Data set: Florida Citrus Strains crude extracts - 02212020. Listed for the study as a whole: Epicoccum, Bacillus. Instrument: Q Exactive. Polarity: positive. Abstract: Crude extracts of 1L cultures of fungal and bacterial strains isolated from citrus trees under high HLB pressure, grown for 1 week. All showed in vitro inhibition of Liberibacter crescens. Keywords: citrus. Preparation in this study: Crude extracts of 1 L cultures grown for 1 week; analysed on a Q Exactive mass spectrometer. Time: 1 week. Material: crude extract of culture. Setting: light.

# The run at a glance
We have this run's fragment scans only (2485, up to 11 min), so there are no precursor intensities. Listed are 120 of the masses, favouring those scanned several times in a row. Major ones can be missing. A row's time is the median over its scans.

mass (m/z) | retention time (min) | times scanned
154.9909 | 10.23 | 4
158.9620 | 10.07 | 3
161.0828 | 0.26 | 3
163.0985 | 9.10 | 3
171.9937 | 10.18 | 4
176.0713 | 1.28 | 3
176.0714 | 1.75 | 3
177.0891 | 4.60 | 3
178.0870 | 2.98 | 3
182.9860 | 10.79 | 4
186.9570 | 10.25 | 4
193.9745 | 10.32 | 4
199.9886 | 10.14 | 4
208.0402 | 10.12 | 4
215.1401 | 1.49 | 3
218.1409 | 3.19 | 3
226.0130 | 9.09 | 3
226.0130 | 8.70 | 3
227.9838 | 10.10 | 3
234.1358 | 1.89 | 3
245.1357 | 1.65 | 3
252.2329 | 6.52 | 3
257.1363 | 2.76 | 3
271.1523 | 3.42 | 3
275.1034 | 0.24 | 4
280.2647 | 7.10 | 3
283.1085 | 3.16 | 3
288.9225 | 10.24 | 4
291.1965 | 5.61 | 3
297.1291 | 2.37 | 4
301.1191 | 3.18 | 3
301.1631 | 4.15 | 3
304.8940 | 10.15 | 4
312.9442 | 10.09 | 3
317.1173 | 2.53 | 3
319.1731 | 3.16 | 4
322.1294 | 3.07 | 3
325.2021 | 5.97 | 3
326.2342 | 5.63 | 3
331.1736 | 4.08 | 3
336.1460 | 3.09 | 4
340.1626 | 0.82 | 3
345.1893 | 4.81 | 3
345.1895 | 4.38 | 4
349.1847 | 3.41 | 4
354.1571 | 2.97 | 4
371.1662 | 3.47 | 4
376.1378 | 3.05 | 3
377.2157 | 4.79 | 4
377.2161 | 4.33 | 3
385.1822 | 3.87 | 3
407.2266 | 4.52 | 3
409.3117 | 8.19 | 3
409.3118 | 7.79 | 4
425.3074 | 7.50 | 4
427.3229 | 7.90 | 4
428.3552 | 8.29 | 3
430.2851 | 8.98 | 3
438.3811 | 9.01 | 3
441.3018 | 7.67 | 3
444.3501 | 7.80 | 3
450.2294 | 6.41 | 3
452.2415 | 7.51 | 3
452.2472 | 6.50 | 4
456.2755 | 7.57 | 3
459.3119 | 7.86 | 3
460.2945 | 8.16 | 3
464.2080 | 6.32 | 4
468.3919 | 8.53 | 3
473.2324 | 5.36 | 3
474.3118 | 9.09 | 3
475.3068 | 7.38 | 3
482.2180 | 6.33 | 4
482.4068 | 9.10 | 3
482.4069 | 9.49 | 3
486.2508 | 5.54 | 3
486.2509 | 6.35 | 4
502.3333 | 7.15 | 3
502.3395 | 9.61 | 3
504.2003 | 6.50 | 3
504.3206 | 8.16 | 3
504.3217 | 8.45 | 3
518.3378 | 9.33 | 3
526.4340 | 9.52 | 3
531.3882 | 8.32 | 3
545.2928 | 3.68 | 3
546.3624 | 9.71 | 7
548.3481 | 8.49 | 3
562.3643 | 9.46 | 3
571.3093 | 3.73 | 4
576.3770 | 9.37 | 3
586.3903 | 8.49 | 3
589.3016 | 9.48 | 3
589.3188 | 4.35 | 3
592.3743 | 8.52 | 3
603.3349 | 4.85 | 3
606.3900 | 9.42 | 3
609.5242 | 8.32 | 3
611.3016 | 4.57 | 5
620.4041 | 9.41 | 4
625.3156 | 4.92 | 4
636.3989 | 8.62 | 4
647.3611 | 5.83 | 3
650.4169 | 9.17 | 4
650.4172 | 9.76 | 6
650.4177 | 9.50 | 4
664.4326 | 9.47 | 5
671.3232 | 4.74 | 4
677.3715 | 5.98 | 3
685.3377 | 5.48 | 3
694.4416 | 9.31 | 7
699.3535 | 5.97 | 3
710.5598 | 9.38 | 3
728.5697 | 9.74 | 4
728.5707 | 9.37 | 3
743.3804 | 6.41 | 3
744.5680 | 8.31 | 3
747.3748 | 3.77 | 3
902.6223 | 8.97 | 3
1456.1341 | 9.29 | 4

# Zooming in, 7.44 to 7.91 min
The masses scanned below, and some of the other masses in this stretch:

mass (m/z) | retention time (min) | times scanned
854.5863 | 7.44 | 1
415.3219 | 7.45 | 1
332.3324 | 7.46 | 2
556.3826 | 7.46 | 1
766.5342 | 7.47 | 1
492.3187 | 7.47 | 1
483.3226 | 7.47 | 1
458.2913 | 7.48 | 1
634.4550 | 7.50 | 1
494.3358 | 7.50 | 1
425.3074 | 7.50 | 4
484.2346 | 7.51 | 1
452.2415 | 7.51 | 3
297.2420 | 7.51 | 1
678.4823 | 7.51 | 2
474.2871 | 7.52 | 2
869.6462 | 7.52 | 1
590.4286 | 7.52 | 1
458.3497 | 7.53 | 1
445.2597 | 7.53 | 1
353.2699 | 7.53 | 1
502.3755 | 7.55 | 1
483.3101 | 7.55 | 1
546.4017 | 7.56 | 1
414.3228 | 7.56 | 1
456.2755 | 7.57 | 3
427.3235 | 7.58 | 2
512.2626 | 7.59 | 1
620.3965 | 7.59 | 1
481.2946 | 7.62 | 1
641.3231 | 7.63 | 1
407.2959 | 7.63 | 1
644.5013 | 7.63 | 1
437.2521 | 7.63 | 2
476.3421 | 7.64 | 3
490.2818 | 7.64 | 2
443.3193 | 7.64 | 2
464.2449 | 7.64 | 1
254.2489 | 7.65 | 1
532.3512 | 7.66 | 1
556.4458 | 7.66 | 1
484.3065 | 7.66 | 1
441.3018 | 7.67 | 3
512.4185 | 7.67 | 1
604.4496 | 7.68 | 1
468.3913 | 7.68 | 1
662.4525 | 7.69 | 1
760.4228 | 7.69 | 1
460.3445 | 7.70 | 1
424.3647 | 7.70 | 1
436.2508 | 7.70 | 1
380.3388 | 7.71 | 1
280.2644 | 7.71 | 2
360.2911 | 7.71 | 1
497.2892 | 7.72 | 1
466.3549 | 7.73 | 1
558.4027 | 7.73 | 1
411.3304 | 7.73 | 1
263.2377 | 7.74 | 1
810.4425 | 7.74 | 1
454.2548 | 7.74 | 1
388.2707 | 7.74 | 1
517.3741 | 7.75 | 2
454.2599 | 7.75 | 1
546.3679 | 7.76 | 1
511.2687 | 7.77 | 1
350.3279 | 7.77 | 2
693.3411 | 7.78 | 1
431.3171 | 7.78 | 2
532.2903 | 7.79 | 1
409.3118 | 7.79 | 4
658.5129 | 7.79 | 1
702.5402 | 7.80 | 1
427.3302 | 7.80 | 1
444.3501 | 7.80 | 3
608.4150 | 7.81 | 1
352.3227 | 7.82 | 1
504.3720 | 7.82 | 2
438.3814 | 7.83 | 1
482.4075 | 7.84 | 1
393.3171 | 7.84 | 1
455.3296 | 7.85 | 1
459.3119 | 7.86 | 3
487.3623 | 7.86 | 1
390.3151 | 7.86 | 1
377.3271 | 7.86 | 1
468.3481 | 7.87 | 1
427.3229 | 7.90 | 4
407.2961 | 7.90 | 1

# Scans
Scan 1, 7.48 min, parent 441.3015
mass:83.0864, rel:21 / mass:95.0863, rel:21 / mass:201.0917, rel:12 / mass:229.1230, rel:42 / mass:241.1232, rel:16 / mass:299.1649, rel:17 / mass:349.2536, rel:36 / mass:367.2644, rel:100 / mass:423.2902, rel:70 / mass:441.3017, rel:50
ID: Ion formula C28H41O4+; adduct and structure open.
Assigned peaks:
  m/z 83.0864 C6H11+
  m/z 95.0863 C7H11+
  m/z 201.0917 C13H13O2+
  m/z 229.1230 C15H17O2+
  m/z 241.1232 C16H17O2+
  m/z 299.1649 C19H23O3+
  m/z 349.2536 C25H33O+ loss of C3H8O3
  m/z 367.2644 C25H35O2+ loss of C3H6O2
  m/z 423.2902 C28H39O3+ loss of H2O
  m/z 441.3017 C28H41O4+ (precursor)

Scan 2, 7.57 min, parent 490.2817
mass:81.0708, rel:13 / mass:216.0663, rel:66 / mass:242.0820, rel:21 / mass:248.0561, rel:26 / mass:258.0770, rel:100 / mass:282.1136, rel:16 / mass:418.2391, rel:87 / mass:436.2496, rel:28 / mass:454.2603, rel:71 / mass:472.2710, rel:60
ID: Ion formula C27H40NO7+; adduct and structure open.
Assigned peaks:
  m/z 81.0708 C6H9+
  m/z 216.0663 C12H10NO3+
  m/z 242.0820 C14H12NO3+
  m/z 248.0561 C12H10NO5+
  m/z 258.0770 C14H12NO4+
  m/z 418.2391 C27H32NO3+
  m/z 436.2496 C27H34NO4+ loss of 3 H2O
  m/z 454.2603 C27H36NO5+ loss of 2 H2O
  m/z 472.2710 C27H38NO6+ loss of H2O

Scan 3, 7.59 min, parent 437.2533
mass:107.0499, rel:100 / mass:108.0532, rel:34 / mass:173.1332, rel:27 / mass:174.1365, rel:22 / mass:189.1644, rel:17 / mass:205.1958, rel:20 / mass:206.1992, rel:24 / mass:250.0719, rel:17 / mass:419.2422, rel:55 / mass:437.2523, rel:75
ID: Precursor loses H2O to 419.2422. By mass alone: 173.1332 C13H17+, 107.0499 C7H7O+.

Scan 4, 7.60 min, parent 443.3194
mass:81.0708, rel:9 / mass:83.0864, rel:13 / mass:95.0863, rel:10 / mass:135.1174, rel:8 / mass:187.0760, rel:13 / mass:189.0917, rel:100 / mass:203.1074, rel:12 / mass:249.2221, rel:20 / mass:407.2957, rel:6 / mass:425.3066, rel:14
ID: Ion formula probably C28H43O4+. A better scan would help confirm this.
Assigned peaks:
  m/z 81.0708 C6H9+
  m/z 83.0864 C6H11+
  m/z 95.0863 C7H11+
  m/z 135.1174 C10H15+
  m/z 187.0760 C12H11O2+
  m/z 189.0917 C12H13O2+
  m/z 203.1074 C13H15O2+
  m/z 249.2221 C17H29O+
  m/z 407.2957 C28H39O2+ loss of 2 H2O
  m/z 425.3066 C28H41O3+ loss of H2O

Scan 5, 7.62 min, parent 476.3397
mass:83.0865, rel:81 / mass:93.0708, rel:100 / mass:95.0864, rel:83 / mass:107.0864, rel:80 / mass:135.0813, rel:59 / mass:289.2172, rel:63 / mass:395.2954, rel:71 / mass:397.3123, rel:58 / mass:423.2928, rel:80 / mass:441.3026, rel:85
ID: Candidate ion formulas, none certain: C28H46NO5+, score 0.73. Under C28H46NO5+: assigned product ions: 441.3026 C28H41O4+, 423.2928 C28H39O3+, 397.3123 C27H41O2+, 395.2954 C27H39O2+, 289.2172 C19H29O2+, 135.0813 C9H11O+, 107.0864 C8H11+, 95.0864 C7H11+, 93.0708 C7H9+, 83.0865 C6H11+. Precursor loses H2O + NH3 to 441.3026.

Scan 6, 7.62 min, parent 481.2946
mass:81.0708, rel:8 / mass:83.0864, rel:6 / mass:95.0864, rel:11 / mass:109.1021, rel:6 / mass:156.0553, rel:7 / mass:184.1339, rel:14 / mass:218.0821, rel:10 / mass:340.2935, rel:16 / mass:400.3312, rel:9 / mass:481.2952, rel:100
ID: Ion formula probably C28H42NaO5+. This ion alone may not settle the call.
Assigned peaks:
  m/z 81.0708 C6H9+
  m/z 83.0864 C6H11+
  m/z 95.0864 C7H11+
  m/z 109.1021 C8H13+
  m/z 156.0553 C9H9NaO+•
  m/z 481.2952 C28H42NaO5+ (precursor)

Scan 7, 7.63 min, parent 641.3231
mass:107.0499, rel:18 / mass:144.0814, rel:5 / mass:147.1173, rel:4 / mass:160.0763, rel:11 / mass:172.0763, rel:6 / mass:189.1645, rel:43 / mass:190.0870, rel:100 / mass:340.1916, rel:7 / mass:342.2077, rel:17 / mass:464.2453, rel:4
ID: Candidate ion formulas, none certain: C38H45N2O7+, score 0.09. By mass alone: 144.0814 C10H10N+, 107.0499 C7H7O+.

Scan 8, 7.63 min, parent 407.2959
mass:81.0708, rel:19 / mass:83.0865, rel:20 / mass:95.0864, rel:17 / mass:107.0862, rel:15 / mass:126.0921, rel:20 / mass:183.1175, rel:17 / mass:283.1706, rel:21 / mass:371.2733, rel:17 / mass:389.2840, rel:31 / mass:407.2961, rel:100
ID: Ion formula probably C28H39O2+.
Assigned peaks:
  m/z 81.0708 C6H9+
  m/z 83.0865 C6H11+
  m/z 95.0864 C7H11+
  m/z 107.0862 C8H11+
  m/z 183.1175 C14H15+
  m/z 283.1706 C19H23O2+
  m/z 407.2961 C28H39O2+ (precursor)

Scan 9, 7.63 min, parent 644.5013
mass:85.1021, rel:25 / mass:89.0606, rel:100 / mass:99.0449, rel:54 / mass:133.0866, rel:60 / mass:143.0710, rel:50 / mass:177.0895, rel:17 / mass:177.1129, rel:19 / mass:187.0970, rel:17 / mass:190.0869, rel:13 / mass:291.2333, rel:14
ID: By mass alone: 143.0710 C7H11O3+, 133.0866 C6H13O3+, 99.0449 C5H7O2+, 89.0606 C4H9O2+, 85.1021 C6H13+. Possible markers: 133.0866 (polyethylene glycol unit), 89.0606 (polyethylene glycol unit).

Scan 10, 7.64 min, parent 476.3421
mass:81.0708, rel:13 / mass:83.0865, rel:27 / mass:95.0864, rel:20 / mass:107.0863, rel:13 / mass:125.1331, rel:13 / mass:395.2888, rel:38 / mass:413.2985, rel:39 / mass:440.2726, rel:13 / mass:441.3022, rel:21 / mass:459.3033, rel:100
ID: Candidate ion formulas, none certain: C25H50NO5S+, score 0.39. By mass alone: 125.1331 C9H17+, 107.0863 C8H11+, 95.0864 C7H11+, 83.0865 C6H11+, 81.0708 C6H9+.

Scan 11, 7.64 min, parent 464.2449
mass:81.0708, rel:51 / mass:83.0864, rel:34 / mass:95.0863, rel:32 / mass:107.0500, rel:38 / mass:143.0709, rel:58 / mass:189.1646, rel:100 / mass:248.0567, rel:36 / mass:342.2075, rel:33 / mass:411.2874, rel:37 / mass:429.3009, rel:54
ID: By mass alone: 143.0709 C7H11O3+, 107.0500 C7H7O+, 95.0863 C7H11+, 83.0864 C6H11+, 81.0708 C6H9+.

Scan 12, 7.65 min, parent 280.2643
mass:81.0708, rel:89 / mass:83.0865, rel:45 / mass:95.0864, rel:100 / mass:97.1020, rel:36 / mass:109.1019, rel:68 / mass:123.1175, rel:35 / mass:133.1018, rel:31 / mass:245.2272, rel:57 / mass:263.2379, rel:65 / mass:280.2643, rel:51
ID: Ion formula C18H34NO+; adduct and structure open. Class: Fatty Acyls.
Assigned peaks:
  m/z 81.0708 C6H9+
  m/z 83.0865 C6H11+
  m/z 95.0864 C7H11+
  m/z 97.1020 C7H13+
  m/z 109.1019 C8H13+
  m/z 123.1175 C9H15+
  m/z 133.1018 C10H13+
  m/z 245.2272 C18H29+ loss of H2O + NH3
  m/z 263.2379 C18H31O+ loss of NH3
  m/z 280.2643 C18H34NO+ (precursor)

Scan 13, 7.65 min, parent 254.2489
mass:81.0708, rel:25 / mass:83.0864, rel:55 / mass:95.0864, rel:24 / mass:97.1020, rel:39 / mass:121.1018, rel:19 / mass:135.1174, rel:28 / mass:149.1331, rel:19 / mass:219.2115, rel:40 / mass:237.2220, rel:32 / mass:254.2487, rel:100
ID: Likely formula C16H31NO ([M+H]+, ion C16H32NO+).
Assigned peaks:
  m/z 81.0708 C6H9+
  m/z 83.0864 C6H11+
  m/z 95.0864 C7H11+
  m/z 97.1020 C7H13+
  m/z 121.1018 C9H13+
  m/z 135.1174 C10H15+
  m/z 219.2115 C16H27+ loss of H2O + NH3
  m/z 237.2220 C16H29O+ loss of NH3
  m/z 254.2487 C16H32NO+ (precursor)

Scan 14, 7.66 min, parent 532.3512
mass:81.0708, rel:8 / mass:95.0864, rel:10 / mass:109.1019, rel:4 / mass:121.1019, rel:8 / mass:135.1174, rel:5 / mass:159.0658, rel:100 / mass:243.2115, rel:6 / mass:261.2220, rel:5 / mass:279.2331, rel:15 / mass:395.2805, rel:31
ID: Likely formula C27H46O9 ([M+NH4]+, ion C27H50NO9+).
Assigned peaks:
  m/z 81.0708 C6H9+
  m/z 95.0864 C7H11+
  m/z 109.1019 C8H13+
  m/z 121.1019 C9H13+
  m/z 135.1174 C10H15+
  m/z 159.0658 C7H11O4+
  m/z 243.2115 C18H27+
  m/z 261.2220 C18H29O+
  m/z 279.2331 C18H31O2+
  m/z 395.2805 C23H39O5+

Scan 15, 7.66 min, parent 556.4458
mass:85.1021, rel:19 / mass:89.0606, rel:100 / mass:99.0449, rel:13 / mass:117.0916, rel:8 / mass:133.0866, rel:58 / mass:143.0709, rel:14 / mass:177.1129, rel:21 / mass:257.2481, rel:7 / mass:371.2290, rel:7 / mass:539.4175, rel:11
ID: Tentatively Octaethylene glycol monododecyl ether, CCCCCCCCCCCCOCCOCCOCCOCCOCCOCCOCCOCCO or a related isomer (C28H58O9, [M+NH4]+).
Ranked candidates for C28H58O9 [M+NH4]+:
  Octaethylene glycol monododecyl ether, CCCCCCCCCCCCOCCOCCOCCOCCOCCOCCOCCOCCO, p=38%
  something else, p=62%
Assigned peaks:
  m/z 85.1021 C6H13+
  m/z 89.0606 C4H9O2+
  m/z 99.0449 C5H7O2+
  m/z 117.0916 C6H13O2+
  m/z 133.0866 C6H13O3+
  m/z 143.0709 C7H11O3+
  m/z 177.1129 C8H17O4+
  m/z 257.2481 C16H33O2+
  m/z 371.2290 C16H35O9+
  m/z 539.4175 C28H59O9+ loss of NH3

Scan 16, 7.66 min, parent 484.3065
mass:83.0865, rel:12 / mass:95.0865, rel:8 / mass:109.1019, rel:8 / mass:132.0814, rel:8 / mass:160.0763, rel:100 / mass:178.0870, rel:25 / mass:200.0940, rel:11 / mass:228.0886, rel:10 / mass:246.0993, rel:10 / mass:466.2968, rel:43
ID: Candidate ion formulas, none certain: C22H47NO8P+, score 0.36. Precursor loses H2O to 466.2968. By mass alone: 132.0814 C9H10N+, 109.1019 C8H13+, 95.0865 C7H11+, 83.0865 C6H11+.

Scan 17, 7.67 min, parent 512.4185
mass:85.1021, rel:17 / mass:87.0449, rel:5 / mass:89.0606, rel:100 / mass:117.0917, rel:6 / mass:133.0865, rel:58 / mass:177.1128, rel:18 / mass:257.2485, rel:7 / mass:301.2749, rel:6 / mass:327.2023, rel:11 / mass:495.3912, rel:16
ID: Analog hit: Polidocanol | CCCCCCCCCCCCOCCOCCOCCOCCOCCOCCOCCOCCOCCO | [M+NH4]+ | delta -88.0524 | -C4H8O2. That gives C26H54O8 ([M+NH4]+). Treat the relationship as a lead only.
Assigned peaks:
  m/z 85.1021 C6H13+
  m/z 87.0449 C4H7O2+
  m/z 89.0606 C4H9O2+
  m/z 117.0917 C6H13O2+
  m/z 133.0865 C6H13O3+
  m/z 177.1128 C8H17O4+
  m/z 257.2485 C16H33O2+
  m/z 327.2023 C14H31O8+
  m/z 495.3912 C26H55O8+ loss of NH3

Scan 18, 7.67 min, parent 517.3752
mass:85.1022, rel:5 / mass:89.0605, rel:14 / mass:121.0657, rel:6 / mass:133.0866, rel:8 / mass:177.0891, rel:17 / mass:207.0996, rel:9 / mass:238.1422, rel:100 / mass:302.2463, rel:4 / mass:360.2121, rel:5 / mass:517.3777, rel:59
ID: Appears at about the same time as scan 17, and together they fit one molecule, C26H54O8, as [M+NH4]+ there and [M+Na]+ here. From this scan alone: By mass alone: 133.0866 C6H13O3+, 121.0657 C8H9O+, 89.0605 C4H9O2+.

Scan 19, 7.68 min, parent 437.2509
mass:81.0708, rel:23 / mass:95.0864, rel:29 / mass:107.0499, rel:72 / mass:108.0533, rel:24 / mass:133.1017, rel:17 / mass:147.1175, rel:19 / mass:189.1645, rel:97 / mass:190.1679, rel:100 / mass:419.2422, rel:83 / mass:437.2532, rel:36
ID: Candidate ion formulas, none certain: C19H37N2O9+, score 0.77. If right, neutral C19H36N2O9, [M+H]+. Under C19H37N2O9+: peaks explained: 419.2422 C19H35N2O8+, 189.1645 C14H21+, 147.1175 C11H15+, 133.1017 C10H13+, 107.0499 C7H7O+, 95.0864 C7H11+, 81.0708 C6H9+. Precursor loses H2O to 419.2422.

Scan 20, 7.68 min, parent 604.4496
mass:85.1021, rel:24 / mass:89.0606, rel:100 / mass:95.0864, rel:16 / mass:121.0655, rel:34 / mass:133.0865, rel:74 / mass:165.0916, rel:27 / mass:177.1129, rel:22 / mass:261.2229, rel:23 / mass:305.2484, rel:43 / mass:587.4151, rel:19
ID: By mass alone: 133.0865 C6H13O3+, 121.0655 C8H9O+, 95.0864 C7H11+, 89.0606 C4H9O2+, 85.1021 C6H13+. Possible markers: 133.0865 (polyethylene glycol unit), 89.0606 (polyethylene glycol unit).

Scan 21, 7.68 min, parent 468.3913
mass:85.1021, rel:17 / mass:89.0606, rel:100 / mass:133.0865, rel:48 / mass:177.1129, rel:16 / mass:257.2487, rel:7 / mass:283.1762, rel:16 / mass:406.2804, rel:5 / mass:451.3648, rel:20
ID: Likely formula C24H50O7 ([M+NH4]+, ion C24H54NO7+). Class: Organooxygen compounds.
Ranked candidates for C24H50O7 [M+NH4]+:
  Hexaethylene glycol monododecyl ether, CCCCCCCCCCCCOCCOCCOCCOCCOCCOCCO, p=20%
  CCCCCCCCCCC(C)OCCOCCOCCOCCOCCOCCO (in silico), p=5%
  something else, p=75%
Assigned peaks:
  m/z 85.1021 C6H13+
  m/z 257.2487 C16H33O2+
  m/z 283.1762 C12H27O7+
  m/z 451.3648 C24H51O7+ loss of NH3

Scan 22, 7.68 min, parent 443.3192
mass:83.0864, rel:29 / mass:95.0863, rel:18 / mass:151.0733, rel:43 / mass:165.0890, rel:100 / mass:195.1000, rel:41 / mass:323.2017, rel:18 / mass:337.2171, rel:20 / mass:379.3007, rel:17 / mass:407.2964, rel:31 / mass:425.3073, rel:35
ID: Ion formula probably C28H43O4+. A better scan would help confirm this.
Assigned peaks:
  m/z 83.0864 C6H11+
  m/z 95.0863 C7H11+
  m/z 379.3007 C27H39O+ loss of CH2O2 + H2O
  m/z 407.2964 C28H39O2+ loss of 2 H2O
  m/z 425.3073 C28H41O3+ loss of H2O

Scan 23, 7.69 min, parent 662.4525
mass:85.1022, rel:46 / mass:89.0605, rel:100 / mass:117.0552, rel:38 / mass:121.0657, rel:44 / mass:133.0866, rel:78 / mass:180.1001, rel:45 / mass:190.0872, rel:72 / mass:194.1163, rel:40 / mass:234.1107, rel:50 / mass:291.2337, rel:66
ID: By mass alone: 133.0866 C6H13O3+, 121.0657 C8H9O+, 117.0552 C5H9O3+, 89.0605 C4H9O2+, 85.1022 C6H13+. Possible markers: 133.0866 (polyethylene glycol unit), 89.0605 (polyethylene glycol unit).

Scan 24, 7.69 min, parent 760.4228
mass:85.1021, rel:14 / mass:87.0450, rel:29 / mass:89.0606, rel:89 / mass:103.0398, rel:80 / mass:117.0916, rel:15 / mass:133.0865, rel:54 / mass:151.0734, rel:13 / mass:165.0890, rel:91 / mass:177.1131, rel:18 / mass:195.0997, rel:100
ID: By mass alone: 133.0865 C6H13O3+, 117.0916 C6H13O2+, 103.0398 C4H7O3+, 89.0606 C4H9O2+, 87.0450 C4H7O2+, 85.1021 C6H13+. Possible markers: 133.0865 (polyethylene glycol unit), 89.0606 (polyethylene glycol unit).

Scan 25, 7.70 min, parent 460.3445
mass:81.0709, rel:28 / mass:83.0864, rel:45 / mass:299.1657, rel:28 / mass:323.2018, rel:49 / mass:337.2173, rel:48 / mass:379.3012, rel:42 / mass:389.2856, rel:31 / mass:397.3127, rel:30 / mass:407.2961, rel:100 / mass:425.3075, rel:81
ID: Ion formula probably C28H46NO4+.
Assigned peaks:
  m/z 81.0709 C6H9+
  m/z 83.0864 C6H11+
  m/z 379.3012 C27H39O+
  m/z 389.2856 C28H37O+
  m/z 397.3127 C27H41O2+ loss of CH5NO2
  m/z 407.2961 C28H39O2+ loss of 2 H2O + NH3
  m/z 425.3075 C28H41O3+ loss of H2O + NH3

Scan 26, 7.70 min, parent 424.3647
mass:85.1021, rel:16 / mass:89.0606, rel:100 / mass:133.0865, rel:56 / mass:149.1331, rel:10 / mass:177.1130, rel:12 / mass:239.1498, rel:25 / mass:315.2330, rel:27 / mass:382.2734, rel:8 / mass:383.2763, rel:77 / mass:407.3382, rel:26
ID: Likely Laureth-5, CCCCCCCCCCCCOCCOCCOCCOCCOCCO or a close isomer (C22H46O6, [M+NH4]+). Class: Organooxygen compounds.
Ranked candidates for C22H46O6 [M+NH4]+:
  Laureth-5, CCCCCCCCCCCCOCCOCCOCCOCCOCCO, p=39%
  something else, p=61%
Assigned peaks:
  m/z 85.1021 C6H13+
  m/z 149.1331 C11H17+
  m/z 239.1498 C10H23O6+
  m/z 407.3382 C22H47O6+ loss of NH3

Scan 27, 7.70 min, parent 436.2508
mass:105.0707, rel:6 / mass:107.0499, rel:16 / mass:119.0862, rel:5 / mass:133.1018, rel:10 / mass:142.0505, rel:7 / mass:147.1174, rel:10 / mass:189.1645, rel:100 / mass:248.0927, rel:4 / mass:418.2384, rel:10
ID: Ion formula probably C27H34NO4+.
Assigned peaks:
  m/z 105.0707 C8H9+
  m/z 107.0499 C7H7O+
  m/z 119.0862 C9H11+
  m/z 133.1018 C10H13+
  m/z 142.0505 C6H8NO3+
  m/z 147.1174 C11H15+
  m/z 189.1645 C14H21+
  m/z 248.0927 C13H14NO4+
  m/z 418.2384 C27H32NO3+ loss of H2O

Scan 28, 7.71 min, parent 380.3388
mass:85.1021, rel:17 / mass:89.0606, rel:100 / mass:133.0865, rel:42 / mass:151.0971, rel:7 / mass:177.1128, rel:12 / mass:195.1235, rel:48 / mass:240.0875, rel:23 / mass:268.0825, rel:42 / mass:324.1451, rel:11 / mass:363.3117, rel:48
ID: Likely 3,6,9,12-Tetraoxatetracosan-1-ol, CCCCCCCCCCCCOCCOCCOCCOCCO or a close isomer (C20H42O5, [M+NH4]+). Class: Organooxygen compounds.
Assigned peaks:
  m/z 85.1021 C6H13+
  m/z 151.0971 C6H15O4+
  m/z 195.1235 C8H19O5+
  m/z 363.3117 C20H43O5+ loss of NH3

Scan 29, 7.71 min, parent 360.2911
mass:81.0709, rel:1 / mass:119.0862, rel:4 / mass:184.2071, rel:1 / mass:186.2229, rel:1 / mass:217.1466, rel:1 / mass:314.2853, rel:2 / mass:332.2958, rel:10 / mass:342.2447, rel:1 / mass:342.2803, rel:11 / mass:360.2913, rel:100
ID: Ion formula C23H38NO2+; adduct and structure open.
Assigned peaks:
  m/z 81.0709 C6H9+
  m/z 119.0862 C9H11+
  m/z 184.2071 C12H26N+
  m/z 186.2229 C12H28N+
  m/z 314.2853 C22H36N+ loss of CH2O2
  m/z 332.2958 C22H38NO+ loss of CO
  m/z 342.2803 C23H36NO+ loss of H2O
  m/z 360.2913 C23H38NO2+ (precursor)

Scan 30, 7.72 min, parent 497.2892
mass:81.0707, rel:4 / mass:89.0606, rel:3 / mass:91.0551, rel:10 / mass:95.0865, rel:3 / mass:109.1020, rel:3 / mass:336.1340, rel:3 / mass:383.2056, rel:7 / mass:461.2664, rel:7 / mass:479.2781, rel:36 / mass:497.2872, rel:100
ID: Ion formula probably C28H42NaO6+.
Assigned peaks:
  m/z 81.0707 C6H9+
  m/z 91.0551 C7H7+
  m/z 95.0865 C7H11+
  m/z 109.1020 C8H13+
  m/z 479.2781 C28H40NaO5+ loss of H2O
  m/z 497.2872 C28H42NaO6+ (precursor)

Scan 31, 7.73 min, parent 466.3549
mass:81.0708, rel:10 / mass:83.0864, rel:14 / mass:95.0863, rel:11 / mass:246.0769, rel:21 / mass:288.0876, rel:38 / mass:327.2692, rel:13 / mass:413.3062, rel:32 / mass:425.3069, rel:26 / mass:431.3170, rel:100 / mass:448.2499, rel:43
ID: Ion formula probably C27H48NO5+.
Assigned peaks:
  m/z 81.0708 C6H9+
  m/z 83.0864 C6H11+
  m/z 95.0863 C7H11+
  m/z 413.3062 C27H41O3+ loss of 2 H2O + NH3
  m/z 431.3170 C27H43O4+ loss of H2O + NH3

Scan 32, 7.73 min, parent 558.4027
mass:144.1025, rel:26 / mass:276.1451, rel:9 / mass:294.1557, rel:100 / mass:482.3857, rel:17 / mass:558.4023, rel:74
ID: Candidate ion formulas, none certain: C30H56NO8+, score 0.77. Under C30H56NO8+: peaks explained: 482.3857 C28H52NO5+, 294.1557 C12H24NO7+, 276.1451 C12H22NO6+, 144.1025 C7H14NO2+.

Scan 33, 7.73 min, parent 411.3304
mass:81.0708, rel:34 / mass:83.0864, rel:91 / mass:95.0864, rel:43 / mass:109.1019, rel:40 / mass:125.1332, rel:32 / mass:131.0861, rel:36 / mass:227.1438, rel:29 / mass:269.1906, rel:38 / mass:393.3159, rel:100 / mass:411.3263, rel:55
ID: By mass alone: 131.0861 C10H11+, 125.1332 C9H17+, 109.1019 C8H13+, 95.0864 C7H11+, 83.0864 C6H11+, 81.0708 C6H9+.

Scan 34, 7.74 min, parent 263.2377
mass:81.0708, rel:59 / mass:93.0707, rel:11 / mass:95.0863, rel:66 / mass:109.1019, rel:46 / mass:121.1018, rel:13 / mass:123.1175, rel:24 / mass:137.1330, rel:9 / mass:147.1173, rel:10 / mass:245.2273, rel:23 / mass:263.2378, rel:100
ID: Ion formula C18H31O+; adduct and structure open.
Assigned peaks:
  m/z 81.0708 C6H9+
  m/z 93.0707 C7H9+
  m/z 95.0863 C7H11+
  m/z 109.1019 C8H13+
  m/z 121.1018 C9H13+
  m/z 123.1175 C9H15+
  m/z 137.1330 C10H17+
  m/z 147.1173 C11H15+
  m/z 245.2273 C18H29+ loss of H2O
  m/z 263.2378 C18H31O+ (precursor)

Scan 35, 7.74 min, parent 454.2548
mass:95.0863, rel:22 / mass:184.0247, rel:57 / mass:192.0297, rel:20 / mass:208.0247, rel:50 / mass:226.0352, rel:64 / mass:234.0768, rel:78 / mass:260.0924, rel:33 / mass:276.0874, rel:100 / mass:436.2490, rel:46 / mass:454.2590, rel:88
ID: By mass alone: 95.0863 C7H11+.

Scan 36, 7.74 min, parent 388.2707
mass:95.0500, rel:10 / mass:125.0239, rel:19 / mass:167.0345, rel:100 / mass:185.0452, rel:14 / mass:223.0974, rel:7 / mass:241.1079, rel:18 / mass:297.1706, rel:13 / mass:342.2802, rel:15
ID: Likely formula C20H34O6 ([M+NH4]+, ion C20H38NO6+).
Assigned peaks:
  m/z 95.0500 C6H7O+
  m/z 125.0239 C6H5O3+
  m/z 167.0345 C8H7O4+
  m/z 185.0452 C8H9O5+

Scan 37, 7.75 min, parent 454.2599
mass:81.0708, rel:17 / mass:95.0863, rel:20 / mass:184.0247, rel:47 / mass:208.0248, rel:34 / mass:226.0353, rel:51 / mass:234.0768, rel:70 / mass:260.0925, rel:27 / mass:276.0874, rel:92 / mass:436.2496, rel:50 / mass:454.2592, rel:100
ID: Ion formula C27H36NO5+; adduct and structure open. This ion alone may not settle the call.
Assigned peaks:
  m/z 81.0708 C6H9+
  m/z 95.0863 C7H11+
  m/z 184.0247 C7H6NO5+
  m/z 208.0248 C9H6NO5+
  m/z 234.0768 C12H12NO4+
  m/z 260.0925 C14H14NO4+
  m/z 276.0874 C14H14NO5+
  m/z 436.2496 C27H34NO4+ loss of H2O
  m/z 454.2592 C27H36NO5+ (precursor)

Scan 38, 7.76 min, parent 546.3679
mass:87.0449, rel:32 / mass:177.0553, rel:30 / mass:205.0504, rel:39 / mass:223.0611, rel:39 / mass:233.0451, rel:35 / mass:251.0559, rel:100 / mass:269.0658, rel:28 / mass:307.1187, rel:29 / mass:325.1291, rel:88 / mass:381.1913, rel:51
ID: Likely formula C28H48O9 ([M+NH4]+, ion C28H52NO9+).
Assigned peaks:
  m/z 87.0449 C4H7O2+
  m/z 177.0553 C10H9O3+
  m/z 205.0504 C11H9O4+
  m/z 223.0611 C11H11O5+
  m/z 233.0451 C12H9O5+
  m/z 251.0559 C12H11O6+

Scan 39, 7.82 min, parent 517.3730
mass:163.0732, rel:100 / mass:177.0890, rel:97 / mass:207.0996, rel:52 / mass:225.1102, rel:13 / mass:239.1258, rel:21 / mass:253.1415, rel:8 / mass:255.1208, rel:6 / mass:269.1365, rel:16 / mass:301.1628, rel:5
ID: Appears at about the same time as scan 17, and the two masses fit one molecule, C26H54O8, as [M+NH4]+ there and [M+Na]+ here. The ion is then C26H54NaO8+.
Assigned peaks:
  m/z 301.1628 C13H26NaO6+

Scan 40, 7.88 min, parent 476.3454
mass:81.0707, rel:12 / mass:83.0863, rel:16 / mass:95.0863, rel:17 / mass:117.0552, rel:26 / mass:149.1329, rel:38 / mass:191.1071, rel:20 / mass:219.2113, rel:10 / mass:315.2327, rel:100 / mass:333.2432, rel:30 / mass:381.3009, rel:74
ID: By mass alone: 149.1329 C11H17+, 117.0552 C5H9O3+, 95.0863 C7H11+, 83.0863 C6H11+, 81.0707 C6H9+.

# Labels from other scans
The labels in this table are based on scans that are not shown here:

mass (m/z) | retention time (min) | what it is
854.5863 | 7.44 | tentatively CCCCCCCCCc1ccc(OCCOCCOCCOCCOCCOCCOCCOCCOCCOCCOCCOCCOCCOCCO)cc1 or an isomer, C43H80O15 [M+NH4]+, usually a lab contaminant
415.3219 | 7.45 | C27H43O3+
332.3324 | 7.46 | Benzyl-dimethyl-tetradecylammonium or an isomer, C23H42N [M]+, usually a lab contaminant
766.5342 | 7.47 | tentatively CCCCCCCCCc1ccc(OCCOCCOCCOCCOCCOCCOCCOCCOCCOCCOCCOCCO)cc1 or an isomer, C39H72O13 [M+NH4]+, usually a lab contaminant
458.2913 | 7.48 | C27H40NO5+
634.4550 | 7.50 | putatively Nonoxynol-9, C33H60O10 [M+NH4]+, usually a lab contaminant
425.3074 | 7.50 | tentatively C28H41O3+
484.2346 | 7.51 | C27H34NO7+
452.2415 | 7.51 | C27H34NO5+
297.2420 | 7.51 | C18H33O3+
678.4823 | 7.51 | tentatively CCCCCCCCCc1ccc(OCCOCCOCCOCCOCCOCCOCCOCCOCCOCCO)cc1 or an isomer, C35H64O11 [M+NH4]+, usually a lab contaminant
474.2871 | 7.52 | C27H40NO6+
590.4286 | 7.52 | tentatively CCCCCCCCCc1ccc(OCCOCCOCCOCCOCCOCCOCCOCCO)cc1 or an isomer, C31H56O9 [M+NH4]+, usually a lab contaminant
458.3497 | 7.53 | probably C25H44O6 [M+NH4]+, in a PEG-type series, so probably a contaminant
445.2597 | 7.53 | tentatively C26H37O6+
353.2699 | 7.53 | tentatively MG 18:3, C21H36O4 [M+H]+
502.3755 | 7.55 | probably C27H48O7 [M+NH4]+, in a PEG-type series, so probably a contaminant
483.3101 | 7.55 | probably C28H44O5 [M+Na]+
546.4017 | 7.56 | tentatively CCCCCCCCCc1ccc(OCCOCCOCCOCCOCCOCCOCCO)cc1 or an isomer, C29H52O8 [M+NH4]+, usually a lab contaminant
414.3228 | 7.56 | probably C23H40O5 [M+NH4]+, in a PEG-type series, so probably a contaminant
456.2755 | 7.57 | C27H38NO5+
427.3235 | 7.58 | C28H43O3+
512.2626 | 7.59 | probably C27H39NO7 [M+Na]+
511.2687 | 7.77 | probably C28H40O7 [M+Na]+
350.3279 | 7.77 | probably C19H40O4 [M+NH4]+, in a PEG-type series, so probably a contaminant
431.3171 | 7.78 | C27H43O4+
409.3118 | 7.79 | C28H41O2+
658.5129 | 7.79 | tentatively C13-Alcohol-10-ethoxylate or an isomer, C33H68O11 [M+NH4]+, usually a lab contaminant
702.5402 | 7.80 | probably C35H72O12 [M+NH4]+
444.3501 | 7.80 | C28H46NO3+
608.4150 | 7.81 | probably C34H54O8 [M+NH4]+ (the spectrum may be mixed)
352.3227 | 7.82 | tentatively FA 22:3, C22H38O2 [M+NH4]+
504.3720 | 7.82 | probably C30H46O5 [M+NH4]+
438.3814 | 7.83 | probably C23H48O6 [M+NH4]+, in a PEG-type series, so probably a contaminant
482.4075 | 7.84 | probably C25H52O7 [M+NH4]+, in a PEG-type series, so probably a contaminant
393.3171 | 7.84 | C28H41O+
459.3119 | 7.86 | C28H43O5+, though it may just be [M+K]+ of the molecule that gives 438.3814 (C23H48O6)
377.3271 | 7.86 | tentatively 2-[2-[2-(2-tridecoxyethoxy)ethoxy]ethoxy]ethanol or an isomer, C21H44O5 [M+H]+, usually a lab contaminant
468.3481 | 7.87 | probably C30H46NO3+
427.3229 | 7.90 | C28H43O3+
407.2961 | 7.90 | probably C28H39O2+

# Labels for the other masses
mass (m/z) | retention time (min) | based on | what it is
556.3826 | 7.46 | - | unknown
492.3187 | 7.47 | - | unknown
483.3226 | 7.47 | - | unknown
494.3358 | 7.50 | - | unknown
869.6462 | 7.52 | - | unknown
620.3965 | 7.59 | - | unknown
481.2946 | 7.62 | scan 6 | tentatively C28H42NaO5+
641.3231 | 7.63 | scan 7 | unknown
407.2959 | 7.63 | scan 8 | tentatively C28H39O2+
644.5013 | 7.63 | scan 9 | unknown
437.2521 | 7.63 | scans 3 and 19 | unknown
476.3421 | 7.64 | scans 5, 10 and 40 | unknown
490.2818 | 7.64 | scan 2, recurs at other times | C27H40NO7+ (perhaps background, or a peak's tail)
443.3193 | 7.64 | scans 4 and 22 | tentatively C28H43O4+
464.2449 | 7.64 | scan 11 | unknown
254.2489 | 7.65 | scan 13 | probably C16H31NO [M+H]+
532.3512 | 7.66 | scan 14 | probably C27H46O9 [M+NH4]+
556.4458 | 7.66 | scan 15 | tentatively Octaethylene glycol monododecyl ether or an isomer, C28H58O9 [M+NH4]+, usually a lab contaminant
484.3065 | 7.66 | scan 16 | unknown
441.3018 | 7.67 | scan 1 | C28H41O4+
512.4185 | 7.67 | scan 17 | probably C26H54O8 [M+NH4]+, in a PEG-type series, so probably a contaminant
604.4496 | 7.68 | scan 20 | unknown
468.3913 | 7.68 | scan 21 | probably C24H50O7 [M+NH4]+, in a PEG-type series, so probably a contaminant
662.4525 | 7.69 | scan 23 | unknown
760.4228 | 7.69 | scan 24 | unknown
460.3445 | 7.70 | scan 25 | tentatively C28H46NO4+
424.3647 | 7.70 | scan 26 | likely Laureth-5 or an isomer, C22H46O6 [M+NH4]+, usually a lab contaminant
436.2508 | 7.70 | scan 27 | tentatively C27H34NO4+
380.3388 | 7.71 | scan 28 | likely 3,6,9,12-Tetraoxatetracosan-1-ol or an isomer, C20H42O5 [M+NH4]+, usually a lab contaminant
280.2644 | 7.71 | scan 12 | C18H34NO+
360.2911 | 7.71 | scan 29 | C23H38NO2+
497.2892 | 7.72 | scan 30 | tentatively C28H42NaO6+
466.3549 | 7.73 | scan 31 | tentatively C27H48NO5+
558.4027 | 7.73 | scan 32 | unknown
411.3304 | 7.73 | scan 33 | unknown
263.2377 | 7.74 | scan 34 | C18H31O+
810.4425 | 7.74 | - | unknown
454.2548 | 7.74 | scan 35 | unknown
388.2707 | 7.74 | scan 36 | probably C20H34O6 [M+NH4]+
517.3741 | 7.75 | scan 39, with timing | probably [M+Na]+ of the molecule that gives 512.4185 (C26H54O8), in a PEG-type series, so probably a contaminant
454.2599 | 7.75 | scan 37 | probably C27H36NO5+
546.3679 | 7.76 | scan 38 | probably C28H48O9 [M+NH4]+
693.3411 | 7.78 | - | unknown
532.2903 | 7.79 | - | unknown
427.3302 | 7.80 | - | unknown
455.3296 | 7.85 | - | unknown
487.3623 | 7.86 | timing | probably [M+Na]+ of the molecule that gives 482.4075 (C25H52O7), in a PEG-type series, so probably a contaminant
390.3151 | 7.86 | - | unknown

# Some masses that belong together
- At 7.67 min, 2 masses probably come from one molecule, C26H54O8, in a PEG-type series, so probably a contaminant: 512.4185 [M+NH4]+ and 517.3741 [M+Na]+.
- At 7.84 min, 2 masses probably come from one molecule, C25H52O7, in a PEG-type series, so probably a contaminant: 482.4075 [M+NH4]+ and 487.3623 [M+Na]+.